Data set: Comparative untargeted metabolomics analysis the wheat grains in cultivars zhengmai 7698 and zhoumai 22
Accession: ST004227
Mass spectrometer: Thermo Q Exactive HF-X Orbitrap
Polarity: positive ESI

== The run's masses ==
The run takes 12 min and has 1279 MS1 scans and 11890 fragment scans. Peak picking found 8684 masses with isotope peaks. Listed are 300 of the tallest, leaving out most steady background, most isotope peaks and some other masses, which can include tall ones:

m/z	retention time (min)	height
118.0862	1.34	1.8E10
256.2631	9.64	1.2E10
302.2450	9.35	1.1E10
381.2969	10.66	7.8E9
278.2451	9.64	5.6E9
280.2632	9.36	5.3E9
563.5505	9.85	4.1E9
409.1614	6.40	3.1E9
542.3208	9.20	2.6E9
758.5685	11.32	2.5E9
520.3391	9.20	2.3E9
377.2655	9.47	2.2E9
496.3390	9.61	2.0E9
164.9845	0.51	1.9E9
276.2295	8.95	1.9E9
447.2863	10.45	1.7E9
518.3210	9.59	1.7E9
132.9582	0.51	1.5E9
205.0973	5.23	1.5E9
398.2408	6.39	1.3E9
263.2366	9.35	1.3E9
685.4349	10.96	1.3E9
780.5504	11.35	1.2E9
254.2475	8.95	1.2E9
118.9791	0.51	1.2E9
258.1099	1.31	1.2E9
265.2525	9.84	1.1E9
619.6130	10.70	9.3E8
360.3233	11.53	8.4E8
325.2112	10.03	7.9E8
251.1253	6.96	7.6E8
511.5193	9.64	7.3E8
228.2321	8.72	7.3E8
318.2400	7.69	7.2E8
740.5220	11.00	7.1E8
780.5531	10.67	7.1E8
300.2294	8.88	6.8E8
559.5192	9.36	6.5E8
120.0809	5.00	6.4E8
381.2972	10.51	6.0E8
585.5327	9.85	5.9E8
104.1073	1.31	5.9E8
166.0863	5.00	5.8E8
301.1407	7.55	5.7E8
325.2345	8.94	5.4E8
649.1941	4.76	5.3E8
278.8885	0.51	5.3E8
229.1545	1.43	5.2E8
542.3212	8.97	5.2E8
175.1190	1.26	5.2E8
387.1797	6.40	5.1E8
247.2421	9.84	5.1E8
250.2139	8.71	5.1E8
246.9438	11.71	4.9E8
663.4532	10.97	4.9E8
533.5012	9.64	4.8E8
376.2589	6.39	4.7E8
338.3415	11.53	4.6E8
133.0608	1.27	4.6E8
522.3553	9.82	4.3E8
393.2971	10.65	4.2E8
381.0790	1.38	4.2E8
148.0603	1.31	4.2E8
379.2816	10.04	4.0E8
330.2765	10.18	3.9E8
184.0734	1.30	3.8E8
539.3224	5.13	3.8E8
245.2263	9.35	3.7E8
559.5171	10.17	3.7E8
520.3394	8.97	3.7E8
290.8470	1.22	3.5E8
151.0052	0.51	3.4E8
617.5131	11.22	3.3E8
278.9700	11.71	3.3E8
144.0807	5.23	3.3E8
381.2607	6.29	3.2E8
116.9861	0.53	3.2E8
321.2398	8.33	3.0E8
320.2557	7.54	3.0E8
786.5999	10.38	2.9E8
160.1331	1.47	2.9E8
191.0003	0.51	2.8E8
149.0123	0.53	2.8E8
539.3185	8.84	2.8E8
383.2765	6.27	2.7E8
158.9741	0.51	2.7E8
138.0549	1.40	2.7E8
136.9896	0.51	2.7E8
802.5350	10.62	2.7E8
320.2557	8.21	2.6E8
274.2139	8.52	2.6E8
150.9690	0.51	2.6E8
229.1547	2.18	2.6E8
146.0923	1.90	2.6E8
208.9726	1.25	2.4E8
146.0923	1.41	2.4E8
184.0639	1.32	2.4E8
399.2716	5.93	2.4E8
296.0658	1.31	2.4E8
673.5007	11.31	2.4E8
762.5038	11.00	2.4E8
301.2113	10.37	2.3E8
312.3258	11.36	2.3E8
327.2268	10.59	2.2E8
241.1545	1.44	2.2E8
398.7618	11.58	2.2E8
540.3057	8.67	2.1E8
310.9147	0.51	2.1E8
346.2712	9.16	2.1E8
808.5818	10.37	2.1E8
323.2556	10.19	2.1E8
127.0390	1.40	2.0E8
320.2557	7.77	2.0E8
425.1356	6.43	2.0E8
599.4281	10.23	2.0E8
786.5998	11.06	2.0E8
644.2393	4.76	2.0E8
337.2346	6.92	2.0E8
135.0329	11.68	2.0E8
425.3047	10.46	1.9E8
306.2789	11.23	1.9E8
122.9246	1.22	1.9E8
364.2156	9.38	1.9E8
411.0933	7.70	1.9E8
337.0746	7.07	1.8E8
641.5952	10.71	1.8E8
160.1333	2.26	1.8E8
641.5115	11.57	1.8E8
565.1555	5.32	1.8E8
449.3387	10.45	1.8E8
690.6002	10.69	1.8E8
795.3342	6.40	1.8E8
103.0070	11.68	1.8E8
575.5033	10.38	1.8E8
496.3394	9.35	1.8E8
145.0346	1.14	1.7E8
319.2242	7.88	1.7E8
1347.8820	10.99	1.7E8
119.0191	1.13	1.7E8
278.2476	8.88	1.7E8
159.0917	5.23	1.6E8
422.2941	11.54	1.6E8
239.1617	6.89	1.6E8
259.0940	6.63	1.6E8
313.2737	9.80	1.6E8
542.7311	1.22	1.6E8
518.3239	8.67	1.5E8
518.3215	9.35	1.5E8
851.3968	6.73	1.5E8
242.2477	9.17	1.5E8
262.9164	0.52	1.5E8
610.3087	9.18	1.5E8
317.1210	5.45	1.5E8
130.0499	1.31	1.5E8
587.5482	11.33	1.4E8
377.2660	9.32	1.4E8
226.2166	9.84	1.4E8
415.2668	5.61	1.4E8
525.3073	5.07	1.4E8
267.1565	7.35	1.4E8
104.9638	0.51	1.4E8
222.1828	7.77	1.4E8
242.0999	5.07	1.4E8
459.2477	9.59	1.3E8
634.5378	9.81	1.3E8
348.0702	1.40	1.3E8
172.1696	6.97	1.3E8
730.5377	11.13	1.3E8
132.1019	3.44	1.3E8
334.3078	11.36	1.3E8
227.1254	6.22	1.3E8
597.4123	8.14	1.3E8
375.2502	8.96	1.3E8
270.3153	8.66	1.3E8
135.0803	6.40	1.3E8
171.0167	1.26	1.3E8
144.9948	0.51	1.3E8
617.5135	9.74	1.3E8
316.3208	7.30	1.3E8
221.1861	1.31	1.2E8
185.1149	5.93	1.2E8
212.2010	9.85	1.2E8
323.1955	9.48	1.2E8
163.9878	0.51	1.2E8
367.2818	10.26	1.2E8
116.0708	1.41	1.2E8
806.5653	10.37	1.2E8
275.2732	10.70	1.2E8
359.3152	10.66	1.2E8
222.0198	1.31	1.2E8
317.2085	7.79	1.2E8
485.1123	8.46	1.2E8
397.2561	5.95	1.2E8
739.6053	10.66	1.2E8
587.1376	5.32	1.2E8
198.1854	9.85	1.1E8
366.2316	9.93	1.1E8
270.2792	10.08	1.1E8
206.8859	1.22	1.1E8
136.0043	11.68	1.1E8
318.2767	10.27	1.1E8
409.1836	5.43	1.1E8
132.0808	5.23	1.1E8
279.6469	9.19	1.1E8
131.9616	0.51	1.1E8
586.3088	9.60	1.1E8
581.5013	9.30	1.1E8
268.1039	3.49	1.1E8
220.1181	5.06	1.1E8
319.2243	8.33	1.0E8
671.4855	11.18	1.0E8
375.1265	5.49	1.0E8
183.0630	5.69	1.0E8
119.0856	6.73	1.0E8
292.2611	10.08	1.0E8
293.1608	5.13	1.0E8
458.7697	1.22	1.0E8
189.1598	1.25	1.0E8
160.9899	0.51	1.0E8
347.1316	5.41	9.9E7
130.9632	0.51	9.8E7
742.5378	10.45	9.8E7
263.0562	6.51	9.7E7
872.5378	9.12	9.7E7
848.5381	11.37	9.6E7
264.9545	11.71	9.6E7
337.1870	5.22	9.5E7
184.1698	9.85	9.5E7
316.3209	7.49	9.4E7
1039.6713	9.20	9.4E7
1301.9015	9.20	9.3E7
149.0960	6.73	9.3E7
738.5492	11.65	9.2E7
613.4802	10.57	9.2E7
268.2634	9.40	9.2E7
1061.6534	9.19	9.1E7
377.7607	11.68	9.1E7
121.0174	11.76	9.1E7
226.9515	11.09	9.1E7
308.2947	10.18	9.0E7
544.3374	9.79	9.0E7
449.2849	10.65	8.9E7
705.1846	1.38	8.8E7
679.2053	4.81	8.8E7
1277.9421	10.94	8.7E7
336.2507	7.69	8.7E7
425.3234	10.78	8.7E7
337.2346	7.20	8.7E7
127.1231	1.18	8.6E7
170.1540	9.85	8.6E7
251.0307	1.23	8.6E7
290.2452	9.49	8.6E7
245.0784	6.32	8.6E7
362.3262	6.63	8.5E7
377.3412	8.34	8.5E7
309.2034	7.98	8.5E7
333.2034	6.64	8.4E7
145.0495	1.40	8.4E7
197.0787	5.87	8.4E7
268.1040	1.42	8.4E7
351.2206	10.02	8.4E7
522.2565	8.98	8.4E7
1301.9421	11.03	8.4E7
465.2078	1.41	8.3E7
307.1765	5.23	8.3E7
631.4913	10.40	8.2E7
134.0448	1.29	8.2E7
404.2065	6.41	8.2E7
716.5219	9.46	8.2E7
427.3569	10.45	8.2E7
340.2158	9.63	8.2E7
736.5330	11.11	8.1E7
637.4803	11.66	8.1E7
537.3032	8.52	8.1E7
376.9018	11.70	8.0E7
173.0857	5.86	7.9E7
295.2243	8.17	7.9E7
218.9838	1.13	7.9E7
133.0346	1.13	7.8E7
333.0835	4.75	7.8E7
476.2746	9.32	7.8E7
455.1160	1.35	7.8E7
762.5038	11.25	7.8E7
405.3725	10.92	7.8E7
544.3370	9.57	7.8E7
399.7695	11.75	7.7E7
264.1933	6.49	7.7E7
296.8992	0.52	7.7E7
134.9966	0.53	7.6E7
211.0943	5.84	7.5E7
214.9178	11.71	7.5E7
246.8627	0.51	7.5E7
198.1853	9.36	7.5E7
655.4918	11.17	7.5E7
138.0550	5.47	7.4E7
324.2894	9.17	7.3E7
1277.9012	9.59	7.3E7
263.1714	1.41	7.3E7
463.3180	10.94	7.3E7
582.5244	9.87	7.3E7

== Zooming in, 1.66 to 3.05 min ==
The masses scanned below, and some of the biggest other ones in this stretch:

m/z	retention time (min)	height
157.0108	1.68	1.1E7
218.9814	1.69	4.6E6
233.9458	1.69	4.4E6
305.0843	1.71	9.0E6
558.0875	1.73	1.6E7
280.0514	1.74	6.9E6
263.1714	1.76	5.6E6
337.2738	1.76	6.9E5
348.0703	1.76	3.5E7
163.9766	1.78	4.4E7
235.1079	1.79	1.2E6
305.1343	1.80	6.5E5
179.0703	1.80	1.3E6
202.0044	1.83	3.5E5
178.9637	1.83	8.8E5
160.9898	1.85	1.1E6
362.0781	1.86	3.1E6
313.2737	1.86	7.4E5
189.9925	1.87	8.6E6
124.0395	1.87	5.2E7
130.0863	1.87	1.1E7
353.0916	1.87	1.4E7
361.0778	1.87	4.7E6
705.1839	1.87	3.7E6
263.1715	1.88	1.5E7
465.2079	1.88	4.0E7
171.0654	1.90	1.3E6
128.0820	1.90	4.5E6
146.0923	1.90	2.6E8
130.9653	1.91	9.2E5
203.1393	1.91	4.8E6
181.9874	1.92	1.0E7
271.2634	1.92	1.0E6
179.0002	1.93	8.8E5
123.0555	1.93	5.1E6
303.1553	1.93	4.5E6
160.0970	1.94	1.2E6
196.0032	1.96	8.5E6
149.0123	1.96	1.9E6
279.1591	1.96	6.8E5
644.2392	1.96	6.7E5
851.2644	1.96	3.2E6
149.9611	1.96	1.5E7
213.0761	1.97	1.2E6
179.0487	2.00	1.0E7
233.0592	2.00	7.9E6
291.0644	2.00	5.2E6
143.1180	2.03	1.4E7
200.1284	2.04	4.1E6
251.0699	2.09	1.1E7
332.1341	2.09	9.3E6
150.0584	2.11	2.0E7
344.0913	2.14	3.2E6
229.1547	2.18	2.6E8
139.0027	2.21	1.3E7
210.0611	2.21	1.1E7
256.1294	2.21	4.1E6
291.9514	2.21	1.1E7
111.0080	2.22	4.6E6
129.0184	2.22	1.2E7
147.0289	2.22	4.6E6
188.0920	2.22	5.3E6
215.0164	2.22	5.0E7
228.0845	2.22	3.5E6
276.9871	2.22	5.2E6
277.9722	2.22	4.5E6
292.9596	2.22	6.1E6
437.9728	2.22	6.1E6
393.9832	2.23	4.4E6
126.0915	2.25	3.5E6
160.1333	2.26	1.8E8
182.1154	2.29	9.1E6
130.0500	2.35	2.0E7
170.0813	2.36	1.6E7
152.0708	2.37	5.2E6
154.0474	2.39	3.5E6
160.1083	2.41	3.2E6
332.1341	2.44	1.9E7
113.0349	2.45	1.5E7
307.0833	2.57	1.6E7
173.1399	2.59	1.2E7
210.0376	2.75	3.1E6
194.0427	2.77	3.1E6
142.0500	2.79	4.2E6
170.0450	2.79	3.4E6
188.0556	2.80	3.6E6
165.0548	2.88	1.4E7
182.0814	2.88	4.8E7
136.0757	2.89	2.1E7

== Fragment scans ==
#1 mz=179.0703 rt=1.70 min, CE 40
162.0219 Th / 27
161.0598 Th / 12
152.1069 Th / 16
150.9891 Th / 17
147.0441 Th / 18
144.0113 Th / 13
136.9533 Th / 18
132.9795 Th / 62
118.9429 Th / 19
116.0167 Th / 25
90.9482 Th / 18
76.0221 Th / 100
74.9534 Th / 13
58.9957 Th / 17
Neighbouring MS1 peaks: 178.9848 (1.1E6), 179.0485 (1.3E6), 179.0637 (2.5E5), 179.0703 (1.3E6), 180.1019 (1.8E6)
Tentative composition C10H11O3+. This spectrum alone may not be enough to confirm it. Some main peaks are unassigned, so the spectrum may be mixed. The spectrum may be mixed.

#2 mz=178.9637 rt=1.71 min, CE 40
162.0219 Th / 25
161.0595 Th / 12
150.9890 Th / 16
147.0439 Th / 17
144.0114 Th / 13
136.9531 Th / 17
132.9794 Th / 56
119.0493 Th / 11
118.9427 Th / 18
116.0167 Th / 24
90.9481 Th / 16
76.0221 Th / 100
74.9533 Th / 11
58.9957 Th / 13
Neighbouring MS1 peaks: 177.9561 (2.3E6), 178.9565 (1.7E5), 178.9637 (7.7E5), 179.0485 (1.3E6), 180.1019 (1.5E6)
Likely inorganic or metal-containing ion. This scan alone may not settle the call. Confidence 0.78. The spectrum may be mixed.

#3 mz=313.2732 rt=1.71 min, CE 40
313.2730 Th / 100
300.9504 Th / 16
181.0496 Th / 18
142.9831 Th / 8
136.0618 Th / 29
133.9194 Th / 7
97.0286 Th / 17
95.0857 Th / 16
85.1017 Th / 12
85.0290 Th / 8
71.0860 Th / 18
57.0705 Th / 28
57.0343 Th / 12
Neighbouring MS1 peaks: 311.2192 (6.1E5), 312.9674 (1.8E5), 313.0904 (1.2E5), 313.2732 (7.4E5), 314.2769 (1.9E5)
Composition C19H37O3+; not identified further. This scan alone may not settle the call. Confidence 0.93.
Assigned peaks: m/z 57.0343 C3H5O+ | m/z 57.0705 C4H9+ | m/z 71.0860 C5H11+ | m/z 85.0290 C4H5O2+ | m/z 85.1017 C6H13+ | m/z 95.0857 C7H11+ | m/z 97.0286 C5H5O2+ | m/z 313.2730 C19H37O3+ precursor

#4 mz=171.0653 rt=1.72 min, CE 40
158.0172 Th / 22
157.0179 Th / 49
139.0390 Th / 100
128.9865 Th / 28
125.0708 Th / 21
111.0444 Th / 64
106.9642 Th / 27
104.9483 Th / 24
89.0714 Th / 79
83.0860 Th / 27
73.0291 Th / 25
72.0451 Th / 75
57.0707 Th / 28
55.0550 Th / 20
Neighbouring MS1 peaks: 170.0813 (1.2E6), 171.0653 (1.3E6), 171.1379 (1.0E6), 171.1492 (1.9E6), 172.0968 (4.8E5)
Precursor loses CH4O to 139.0390, C2H4O2 to 111.0444. Small ions: 111.0444 C6H7O2+, 89.0714 C3H9N2O+, 83.0860 C6H11+, 73.0291 C3H5O2+, 57.0707 C4H9+, 55.0550 C4H7+. No confident formula. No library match. The spectrum may be mixed.

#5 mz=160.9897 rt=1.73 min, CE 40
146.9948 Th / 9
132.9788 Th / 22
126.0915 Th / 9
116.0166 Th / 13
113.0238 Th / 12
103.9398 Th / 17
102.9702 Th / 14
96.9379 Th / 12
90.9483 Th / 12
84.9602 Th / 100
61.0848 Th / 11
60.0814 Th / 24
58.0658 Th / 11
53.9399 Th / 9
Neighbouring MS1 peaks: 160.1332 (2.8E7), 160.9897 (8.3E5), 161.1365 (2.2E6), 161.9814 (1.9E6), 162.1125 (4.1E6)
Small ions: 113.0238 C5H5O3+. No confident formula. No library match. The spectrum may be mixed.

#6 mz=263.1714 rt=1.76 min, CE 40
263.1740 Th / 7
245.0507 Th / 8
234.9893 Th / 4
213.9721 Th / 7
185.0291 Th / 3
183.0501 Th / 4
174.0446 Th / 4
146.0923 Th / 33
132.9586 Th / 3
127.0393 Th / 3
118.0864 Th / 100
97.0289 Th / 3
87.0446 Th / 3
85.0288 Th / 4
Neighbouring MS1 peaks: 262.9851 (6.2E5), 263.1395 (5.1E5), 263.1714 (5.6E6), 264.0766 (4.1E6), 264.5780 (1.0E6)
Small ions: 146.0923 C5H12N3O2+, 118.0864 C5H12NO2+. Formula candidates: C10H23N4O4+, score 0.42. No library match.

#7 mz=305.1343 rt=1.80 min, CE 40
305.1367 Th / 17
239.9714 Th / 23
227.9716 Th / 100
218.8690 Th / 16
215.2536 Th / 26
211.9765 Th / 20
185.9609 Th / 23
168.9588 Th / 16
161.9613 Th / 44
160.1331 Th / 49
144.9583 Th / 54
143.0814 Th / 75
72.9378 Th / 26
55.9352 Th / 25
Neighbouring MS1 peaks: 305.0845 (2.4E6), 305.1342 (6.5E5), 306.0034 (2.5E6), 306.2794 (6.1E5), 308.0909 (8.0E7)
Precursor loses C6H10O5 to 143.0814. Small ions: 143.0814 C6H11N2O2+. No confident formula. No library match. The spectrum may be mixed.

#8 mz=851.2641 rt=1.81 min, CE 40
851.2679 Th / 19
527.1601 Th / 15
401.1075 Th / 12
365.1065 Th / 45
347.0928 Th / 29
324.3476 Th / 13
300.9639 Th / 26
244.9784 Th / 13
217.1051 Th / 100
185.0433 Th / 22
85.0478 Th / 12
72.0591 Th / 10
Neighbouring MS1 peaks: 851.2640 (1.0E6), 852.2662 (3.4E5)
Tentative composition C30H52NaO26+. Confidence 0.83. Class: Organooxygen compounds.
Assigned peaks: m/z 185.0433 C6H10NaO5+ | m/z 217.1051 C8H18NaO5+ | m/z 347.0928 C21H15O5+ | m/z 365.1065 C12H22NaO11+ | m/z 527.1601 C18H32NaO16+ | m/z 851.2679 C30H52NaO26+ precursor
Possible structures for C30H52O26 [M+Na]+ (probability): 1F-Fructofuranosylnystose, OCC1OC(OC2(COC3(COC4(COC5(CO)OC(CO)C(O)C5O)OC(CO)C(O)C4O)OC(CO)C(O)C3O)OC(CO)C(O)C2O)C(O)C(O)C1O: 0.30 | OCC1OC(OCC2OC(OCC3OC(O)C(O)C(OC4OC(CO)C(O)C(O)C4O)C3O)C(O)C(OC3OC(CO)C(O)C(O)C3O)C2O)C(O)C(O)C1O: 0.04 | other: 0.66

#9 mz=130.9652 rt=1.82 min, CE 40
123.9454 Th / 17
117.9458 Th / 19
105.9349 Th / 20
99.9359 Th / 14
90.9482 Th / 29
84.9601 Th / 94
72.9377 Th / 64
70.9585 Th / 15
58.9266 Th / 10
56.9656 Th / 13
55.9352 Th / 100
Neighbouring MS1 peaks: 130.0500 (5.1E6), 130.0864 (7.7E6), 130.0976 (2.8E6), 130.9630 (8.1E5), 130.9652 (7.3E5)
Likely inorganic or metal-containing ion. Confidence 0.80. The spectrum may be mixed.

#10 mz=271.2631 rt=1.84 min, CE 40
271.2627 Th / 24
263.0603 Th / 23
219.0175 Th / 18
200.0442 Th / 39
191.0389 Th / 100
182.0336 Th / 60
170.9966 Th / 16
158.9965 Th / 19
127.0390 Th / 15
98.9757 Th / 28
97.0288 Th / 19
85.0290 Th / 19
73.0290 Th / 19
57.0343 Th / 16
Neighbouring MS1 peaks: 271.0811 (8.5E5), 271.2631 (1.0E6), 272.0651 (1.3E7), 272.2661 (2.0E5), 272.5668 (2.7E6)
Tentative composition C17H35O2+. This scan alone may not settle the call. Some main peaks are unassigned, so the spectrum may be mixed. The spectrum may be mixed.

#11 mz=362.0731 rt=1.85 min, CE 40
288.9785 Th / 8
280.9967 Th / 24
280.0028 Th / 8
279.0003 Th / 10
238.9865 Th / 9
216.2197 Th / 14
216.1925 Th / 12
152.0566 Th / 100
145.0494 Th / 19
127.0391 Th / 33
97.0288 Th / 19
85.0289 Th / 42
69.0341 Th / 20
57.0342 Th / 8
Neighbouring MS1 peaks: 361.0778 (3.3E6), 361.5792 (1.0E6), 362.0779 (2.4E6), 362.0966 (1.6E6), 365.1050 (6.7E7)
Small ions: 97.0288 C5H5O2+, 85.0289 C4H5O2+, 69.0341 C4H5O+, 57.0342 C3H5O+. No confident formula. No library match.

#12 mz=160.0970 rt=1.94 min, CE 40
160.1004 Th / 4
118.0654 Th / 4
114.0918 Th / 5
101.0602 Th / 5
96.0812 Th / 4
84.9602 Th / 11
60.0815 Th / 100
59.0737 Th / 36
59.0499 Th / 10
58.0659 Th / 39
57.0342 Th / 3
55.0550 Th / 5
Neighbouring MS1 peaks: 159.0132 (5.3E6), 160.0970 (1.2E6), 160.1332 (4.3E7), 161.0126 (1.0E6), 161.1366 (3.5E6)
Composition C7H14NO3+; not identified further. Confidence 1.00.
Assigned peaks: m/z 55.0550 C4H7+ | m/z 58.0659 C3H8N+ | m/z 59.0499 C3H7O+ | m/z 60.0815 C3H10N+ | m/z 96.0812 C6H10N+ | m/z 101.0602 C5H9O2+ | m/z 114.0918 C6H12NO+
Possible structures (probability): C[N+](C)(C)C(C=O)CC(=O)O as [M]+ (in silico): 0.06 | C[N+](C)(C)C(CC=O)C(=O)O as [M]+ (in silico): 0.05 | C[N+](C)(C)CCC(=O)C(=O)O as [M]+ (in silico): 0.04 | 3-Dehydrocarnitine, C[N+](C)(C)CC(=O)CC(=O)[O-] as [M+H]+: 0.03 | other: 0.82

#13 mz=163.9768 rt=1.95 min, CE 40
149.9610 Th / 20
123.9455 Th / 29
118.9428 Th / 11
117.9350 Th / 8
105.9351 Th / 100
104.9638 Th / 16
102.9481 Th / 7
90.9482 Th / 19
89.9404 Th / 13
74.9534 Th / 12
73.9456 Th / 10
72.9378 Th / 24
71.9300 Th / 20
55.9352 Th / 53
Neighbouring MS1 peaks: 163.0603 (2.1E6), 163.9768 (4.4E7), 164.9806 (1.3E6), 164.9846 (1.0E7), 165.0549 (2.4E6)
Likely inorganic or metal-containing ion. Confidence 0.80.

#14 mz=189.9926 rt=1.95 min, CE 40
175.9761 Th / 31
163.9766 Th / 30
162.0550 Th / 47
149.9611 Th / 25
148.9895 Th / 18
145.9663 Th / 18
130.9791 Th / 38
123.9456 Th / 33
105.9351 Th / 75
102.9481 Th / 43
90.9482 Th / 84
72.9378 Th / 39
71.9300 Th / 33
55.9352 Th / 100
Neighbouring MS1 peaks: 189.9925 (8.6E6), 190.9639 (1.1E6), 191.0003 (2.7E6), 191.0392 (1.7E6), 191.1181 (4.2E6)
Likely inorganic or metal-containing ion. Confidence 0.80.

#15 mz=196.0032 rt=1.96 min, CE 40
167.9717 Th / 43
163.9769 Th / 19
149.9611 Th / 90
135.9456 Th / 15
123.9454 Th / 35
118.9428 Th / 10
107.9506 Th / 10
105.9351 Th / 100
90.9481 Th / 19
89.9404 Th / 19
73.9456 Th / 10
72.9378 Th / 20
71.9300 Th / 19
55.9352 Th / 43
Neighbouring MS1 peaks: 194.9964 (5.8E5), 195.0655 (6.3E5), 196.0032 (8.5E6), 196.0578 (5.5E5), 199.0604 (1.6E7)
Likely inorganic or metal-containing ion. Confidence 0.80.

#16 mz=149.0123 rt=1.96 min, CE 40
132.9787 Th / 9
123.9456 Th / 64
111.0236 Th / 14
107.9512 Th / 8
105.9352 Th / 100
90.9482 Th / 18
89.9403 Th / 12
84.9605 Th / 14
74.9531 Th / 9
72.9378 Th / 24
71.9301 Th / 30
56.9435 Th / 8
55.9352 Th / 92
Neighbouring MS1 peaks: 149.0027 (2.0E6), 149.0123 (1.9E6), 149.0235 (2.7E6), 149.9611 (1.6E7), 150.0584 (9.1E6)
Likely inorganic or metal-containing ion. Confidence 0.80. The spectrum may be mixed.

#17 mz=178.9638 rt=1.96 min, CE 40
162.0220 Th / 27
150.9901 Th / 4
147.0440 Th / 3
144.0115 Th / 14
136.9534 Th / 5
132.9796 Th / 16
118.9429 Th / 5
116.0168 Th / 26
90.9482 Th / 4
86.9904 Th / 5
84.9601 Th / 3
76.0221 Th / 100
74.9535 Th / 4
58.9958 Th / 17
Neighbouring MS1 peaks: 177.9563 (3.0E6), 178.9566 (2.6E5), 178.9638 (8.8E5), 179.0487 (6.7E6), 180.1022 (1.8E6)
Likely inorganic or metal-containing ion. This scan alone may not settle the call. Confidence 0.78. The spectrum may be mixed.

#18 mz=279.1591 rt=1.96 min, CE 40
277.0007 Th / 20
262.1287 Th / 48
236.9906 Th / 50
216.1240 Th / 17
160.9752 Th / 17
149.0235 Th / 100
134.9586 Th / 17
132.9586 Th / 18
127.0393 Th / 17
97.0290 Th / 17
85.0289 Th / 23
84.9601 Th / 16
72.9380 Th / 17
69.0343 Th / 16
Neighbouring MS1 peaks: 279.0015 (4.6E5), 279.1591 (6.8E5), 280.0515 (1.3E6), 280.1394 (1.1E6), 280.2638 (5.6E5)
Small ions: 127.0393 C6H7O3+, 97.0290 C5H5O2+, 85.0289 C4H5O2+, 69.0343 C4H5O+. No confident formula. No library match. The spectrum may be mixed.

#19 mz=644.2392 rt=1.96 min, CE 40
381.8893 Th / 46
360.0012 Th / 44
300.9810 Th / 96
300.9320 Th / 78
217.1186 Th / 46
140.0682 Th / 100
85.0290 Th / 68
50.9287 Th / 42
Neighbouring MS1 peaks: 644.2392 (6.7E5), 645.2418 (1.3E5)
Tentative composition C25H42NO18+. This scan alone may not settle the call.

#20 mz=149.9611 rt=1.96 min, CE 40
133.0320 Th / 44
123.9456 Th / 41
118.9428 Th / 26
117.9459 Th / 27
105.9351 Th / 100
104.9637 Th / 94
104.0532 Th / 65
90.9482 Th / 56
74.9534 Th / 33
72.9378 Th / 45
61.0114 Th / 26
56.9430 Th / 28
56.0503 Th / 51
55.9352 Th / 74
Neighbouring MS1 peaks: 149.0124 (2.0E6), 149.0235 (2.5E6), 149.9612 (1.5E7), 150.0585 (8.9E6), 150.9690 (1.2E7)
Likely inorganic or metal-containing ion. Confidence 0.80.

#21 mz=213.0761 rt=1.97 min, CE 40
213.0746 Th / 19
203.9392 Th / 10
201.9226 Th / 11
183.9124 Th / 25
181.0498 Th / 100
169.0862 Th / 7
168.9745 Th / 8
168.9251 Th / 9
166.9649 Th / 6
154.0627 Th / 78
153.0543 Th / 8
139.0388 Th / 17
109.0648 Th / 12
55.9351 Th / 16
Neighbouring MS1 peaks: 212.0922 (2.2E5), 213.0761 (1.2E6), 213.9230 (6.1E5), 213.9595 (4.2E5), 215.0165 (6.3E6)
[M+H]+ of C10H12O5; best candidate, uncertain: Methyl syringate, COC(=O)c1cc(OC)c(O)c(OC)c1. Confidence 0.52. Class: Benzene and substituted derivatives.
Assigned peaks: m/z 109.0648 C7H9O+ | m/z 139.0388 C7H7O3+ | m/z 153.0543 C8H9O3+ | m/z 154.0627 C8H10O3+• | m/z 169.0862 C9H13O3+ | m/z 181.0498 C9H9O4+ | m/z 213.0746 C10H13O5+ precursor
Possible structures for C10H12O5 [M+H]+ (probability): Methyl syringate, COC(=O)c1cc(OC)c(O)c(OC)c1: 0.52 | other: 0.48

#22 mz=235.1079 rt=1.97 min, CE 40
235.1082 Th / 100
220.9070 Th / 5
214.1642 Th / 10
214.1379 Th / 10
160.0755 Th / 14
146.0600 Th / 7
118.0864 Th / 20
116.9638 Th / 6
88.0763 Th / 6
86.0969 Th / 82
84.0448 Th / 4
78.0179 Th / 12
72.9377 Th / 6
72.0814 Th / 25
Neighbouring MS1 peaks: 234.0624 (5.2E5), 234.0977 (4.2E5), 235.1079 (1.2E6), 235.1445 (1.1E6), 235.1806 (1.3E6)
Tentative composition C12H15N2O3+. The spectrum may be mixed.

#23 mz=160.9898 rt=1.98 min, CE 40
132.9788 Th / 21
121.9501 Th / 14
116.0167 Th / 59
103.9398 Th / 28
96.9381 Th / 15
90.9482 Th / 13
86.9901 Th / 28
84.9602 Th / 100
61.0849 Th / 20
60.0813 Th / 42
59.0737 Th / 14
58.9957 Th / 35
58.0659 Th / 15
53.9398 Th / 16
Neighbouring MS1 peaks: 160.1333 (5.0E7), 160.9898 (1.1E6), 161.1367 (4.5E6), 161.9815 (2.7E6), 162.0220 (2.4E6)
No confident formula. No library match. The spectrum may be mixed.

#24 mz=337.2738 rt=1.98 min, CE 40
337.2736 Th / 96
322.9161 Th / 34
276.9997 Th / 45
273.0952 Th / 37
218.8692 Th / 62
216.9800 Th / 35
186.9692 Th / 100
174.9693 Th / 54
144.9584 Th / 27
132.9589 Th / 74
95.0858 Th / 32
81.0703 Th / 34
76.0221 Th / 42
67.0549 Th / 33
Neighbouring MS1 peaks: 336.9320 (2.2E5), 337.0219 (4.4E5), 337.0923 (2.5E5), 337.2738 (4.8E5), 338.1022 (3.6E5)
Small ions: 95.0858 C7H11+, 81.0703 C6H9+, 67.0549 C5H7+. No confident formula. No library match. The spectrum may be mixed.

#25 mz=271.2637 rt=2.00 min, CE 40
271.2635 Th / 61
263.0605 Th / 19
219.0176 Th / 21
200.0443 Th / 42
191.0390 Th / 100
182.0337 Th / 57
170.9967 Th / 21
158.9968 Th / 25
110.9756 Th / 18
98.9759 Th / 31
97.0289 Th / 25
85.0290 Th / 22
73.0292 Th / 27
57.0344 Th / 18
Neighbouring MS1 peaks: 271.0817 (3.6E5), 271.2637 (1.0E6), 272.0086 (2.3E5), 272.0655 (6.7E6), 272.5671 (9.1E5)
Tentative composition C17H35O2+. This scan alone may not settle the call. Some main peaks are unassigned, so the spectrum may be mixed.

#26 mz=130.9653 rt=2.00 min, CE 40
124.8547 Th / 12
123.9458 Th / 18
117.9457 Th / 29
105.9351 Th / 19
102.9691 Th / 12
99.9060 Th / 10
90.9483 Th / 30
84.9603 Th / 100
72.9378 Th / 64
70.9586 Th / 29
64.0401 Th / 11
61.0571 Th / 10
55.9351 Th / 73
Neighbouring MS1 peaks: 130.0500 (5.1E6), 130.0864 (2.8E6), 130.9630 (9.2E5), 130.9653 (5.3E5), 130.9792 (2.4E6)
Likely inorganic or metal-containing ion. Confidence 0.80. The spectrum may be mixed.

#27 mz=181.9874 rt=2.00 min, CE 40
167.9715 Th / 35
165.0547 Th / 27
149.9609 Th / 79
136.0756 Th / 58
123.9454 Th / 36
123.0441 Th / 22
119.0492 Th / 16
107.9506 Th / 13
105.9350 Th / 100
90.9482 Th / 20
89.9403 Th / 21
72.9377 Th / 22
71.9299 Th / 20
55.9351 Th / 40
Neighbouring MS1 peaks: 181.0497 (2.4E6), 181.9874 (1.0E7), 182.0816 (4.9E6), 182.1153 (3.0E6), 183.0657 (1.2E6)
Likely inorganic or metal-containing ion. Confidence 0.80.

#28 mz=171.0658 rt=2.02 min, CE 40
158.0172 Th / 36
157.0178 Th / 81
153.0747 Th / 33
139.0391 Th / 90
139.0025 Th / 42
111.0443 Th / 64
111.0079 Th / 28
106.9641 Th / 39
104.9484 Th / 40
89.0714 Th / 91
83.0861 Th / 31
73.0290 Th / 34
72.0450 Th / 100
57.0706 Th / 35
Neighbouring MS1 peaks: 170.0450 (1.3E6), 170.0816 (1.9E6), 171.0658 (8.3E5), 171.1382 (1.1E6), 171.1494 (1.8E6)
Precursor loses CH4O to 139.0391, C2H4O2 to 111.0443. Small ions: 111.0443 C6H7O2+, 111.0079 C5H3O3+, 89.0714 C3H9N2O+, 83.0861 C6H11+, 73.0290 C3H5O2+, 57.0706 C4H9+. No confident formula. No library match. The spectrum may be mixed.

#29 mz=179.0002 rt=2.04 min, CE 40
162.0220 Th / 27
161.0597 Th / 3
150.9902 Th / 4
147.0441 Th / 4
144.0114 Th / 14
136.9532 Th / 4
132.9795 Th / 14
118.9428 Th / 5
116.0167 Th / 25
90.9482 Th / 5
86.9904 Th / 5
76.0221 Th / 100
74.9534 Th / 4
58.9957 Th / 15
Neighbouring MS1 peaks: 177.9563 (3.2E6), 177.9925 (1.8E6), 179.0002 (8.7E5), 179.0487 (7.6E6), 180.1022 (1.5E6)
Likely inorganic or metal-containing ion. This scan alone may not settle the call. Confidence 0.78. The spectrum may be mixed.

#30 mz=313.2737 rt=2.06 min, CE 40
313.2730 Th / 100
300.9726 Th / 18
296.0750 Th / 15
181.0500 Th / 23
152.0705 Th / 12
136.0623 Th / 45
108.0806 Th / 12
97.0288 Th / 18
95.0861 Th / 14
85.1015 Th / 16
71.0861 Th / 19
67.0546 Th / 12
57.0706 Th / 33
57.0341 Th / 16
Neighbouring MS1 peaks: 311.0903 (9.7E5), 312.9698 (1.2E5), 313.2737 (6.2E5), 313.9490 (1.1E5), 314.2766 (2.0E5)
Tentative composition C19H37O3+. Confidence 0.62.
Assigned peaks: m/z 57.0341 C3H5O+ | m/z 57.0706 C4H9+ | m/z 67.0546 C5H7+ | m/z 71.0861 C5H11+ | m/z 85.1015 C6H13+ | m/z 95.0861 C7H11+ | m/z 97.0288 C5H5O2+ | m/z 313.2730 C19H37O3+ precursor

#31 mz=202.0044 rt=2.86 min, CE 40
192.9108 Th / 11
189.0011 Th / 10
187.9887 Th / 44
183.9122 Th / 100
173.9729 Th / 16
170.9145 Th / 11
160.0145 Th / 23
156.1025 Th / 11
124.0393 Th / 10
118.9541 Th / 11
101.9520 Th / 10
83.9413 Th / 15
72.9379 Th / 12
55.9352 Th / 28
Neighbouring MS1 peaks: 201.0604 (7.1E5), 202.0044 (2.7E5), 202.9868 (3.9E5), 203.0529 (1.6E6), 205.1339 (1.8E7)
No confident formula. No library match. The spectrum may be mixed.

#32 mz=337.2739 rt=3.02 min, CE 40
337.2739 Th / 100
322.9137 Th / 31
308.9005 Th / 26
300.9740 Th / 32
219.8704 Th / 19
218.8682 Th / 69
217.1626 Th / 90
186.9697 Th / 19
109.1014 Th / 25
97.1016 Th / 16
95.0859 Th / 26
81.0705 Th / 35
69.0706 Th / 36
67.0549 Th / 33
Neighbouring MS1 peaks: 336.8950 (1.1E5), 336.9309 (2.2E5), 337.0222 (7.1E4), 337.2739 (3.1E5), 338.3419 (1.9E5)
Tentative composition C21H37O3+. The spectrum may be mixed.

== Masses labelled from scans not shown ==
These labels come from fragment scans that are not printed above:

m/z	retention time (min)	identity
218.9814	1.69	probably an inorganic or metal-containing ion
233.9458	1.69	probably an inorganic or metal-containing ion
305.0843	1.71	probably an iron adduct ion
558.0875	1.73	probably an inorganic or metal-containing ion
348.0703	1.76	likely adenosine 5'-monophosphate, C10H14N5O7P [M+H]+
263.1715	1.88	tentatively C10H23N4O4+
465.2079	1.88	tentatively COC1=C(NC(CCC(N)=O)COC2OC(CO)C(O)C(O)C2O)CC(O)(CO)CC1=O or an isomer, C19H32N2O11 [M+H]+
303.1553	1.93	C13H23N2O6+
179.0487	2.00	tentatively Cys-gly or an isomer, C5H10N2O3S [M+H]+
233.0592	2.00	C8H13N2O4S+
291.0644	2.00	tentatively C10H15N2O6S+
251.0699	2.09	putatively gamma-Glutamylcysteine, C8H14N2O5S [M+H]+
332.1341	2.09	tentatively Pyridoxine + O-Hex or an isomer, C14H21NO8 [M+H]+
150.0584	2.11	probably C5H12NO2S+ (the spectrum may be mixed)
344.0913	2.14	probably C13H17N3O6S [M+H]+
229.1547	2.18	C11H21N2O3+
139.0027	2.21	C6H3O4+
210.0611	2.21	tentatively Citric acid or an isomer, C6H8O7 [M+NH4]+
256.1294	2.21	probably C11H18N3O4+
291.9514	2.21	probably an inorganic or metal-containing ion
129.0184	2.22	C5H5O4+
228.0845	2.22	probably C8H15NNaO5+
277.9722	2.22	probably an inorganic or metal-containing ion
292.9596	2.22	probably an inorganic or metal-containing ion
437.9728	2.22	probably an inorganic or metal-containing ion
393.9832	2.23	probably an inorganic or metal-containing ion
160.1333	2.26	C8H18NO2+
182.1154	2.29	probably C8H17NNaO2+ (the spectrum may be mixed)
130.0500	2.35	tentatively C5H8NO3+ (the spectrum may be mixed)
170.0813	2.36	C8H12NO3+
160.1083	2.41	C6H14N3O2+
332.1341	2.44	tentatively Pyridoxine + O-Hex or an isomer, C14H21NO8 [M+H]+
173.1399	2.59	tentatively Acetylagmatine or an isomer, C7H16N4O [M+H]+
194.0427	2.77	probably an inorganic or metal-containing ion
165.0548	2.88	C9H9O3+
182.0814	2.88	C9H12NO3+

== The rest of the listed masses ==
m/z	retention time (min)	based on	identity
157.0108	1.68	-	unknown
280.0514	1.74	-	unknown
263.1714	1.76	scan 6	unknown
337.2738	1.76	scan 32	tentatively C21H37O3+ (the spectrum may be mixed)
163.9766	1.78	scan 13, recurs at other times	probably an inorganic or metal-containing ion (perhaps background, or a peak's tail)
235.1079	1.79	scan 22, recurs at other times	tentatively C12H15N2O3+ (the spectrum may be mixed) (perhaps background, or a peak's tail)
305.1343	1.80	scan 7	unknown
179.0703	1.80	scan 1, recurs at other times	tentatively C10H11O3+ (the spectrum may be mixed) (perhaps background, or a peak's tail)
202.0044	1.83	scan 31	unknown
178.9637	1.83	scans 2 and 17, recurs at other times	probably an inorganic or metal-containing ion (perhaps background, or a peak's tail)
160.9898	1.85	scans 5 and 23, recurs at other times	unknown (perhaps background, or a peak's tail)
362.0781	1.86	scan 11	unknown
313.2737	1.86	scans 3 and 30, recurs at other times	probably C19H37O3+ (perhaps background, or a peak's tail)
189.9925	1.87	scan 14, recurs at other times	probably an inorganic or metal-containing ion (perhaps background, or a peak's tail)
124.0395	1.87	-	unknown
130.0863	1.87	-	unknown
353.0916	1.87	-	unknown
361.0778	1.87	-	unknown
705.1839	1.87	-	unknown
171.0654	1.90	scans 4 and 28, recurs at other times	unknown (perhaps background, or a peak's tail)
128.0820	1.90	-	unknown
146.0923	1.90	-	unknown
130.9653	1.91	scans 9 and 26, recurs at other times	probably an inorganic or metal-containing ion (perhaps background, or a peak's tail)
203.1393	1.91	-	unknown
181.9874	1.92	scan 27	probably an inorganic or metal-containing ion
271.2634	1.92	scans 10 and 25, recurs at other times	tentatively C17H35O2+ (the spectrum may be mixed) (perhaps background, or a peak's tail)
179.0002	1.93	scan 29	probably an inorganic or metal-containing ion
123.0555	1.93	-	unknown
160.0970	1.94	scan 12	C7H14NO3+
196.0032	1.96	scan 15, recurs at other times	probably an inorganic or metal-containing ion (perhaps background, or a peak's tail)
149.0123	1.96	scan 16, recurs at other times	probably an inorganic or metal-containing ion (perhaps background, or a peak's tail)
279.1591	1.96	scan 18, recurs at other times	unknown (perhaps background, or a peak's tail)
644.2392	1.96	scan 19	tentatively C25H42NO18+
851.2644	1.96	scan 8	tentatively C30H52NaO26+
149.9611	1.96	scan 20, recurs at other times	probably an inorganic or metal-containing ion (perhaps background, or a peak's tail)
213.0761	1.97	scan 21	tentatively Methyl syringate, C10H12O5 [M+H]+
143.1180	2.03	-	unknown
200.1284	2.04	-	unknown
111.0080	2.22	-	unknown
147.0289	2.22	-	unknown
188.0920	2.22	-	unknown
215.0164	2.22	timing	probably [M+Na]+ of the molecule that gives 210.0611 (tentatively Citric acid or an isomer)
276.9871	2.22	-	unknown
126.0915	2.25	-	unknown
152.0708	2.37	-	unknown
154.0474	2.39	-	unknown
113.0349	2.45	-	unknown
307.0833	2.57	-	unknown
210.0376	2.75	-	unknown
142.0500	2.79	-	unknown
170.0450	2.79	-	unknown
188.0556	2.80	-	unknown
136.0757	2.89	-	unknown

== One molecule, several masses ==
- At 2.21 min, 2 masses probably come from one molecule, tentatively Citric acid or an isomer (C6H8O7): 210.0611 [M+NH4]+ and 215.0164 [M+Na]+.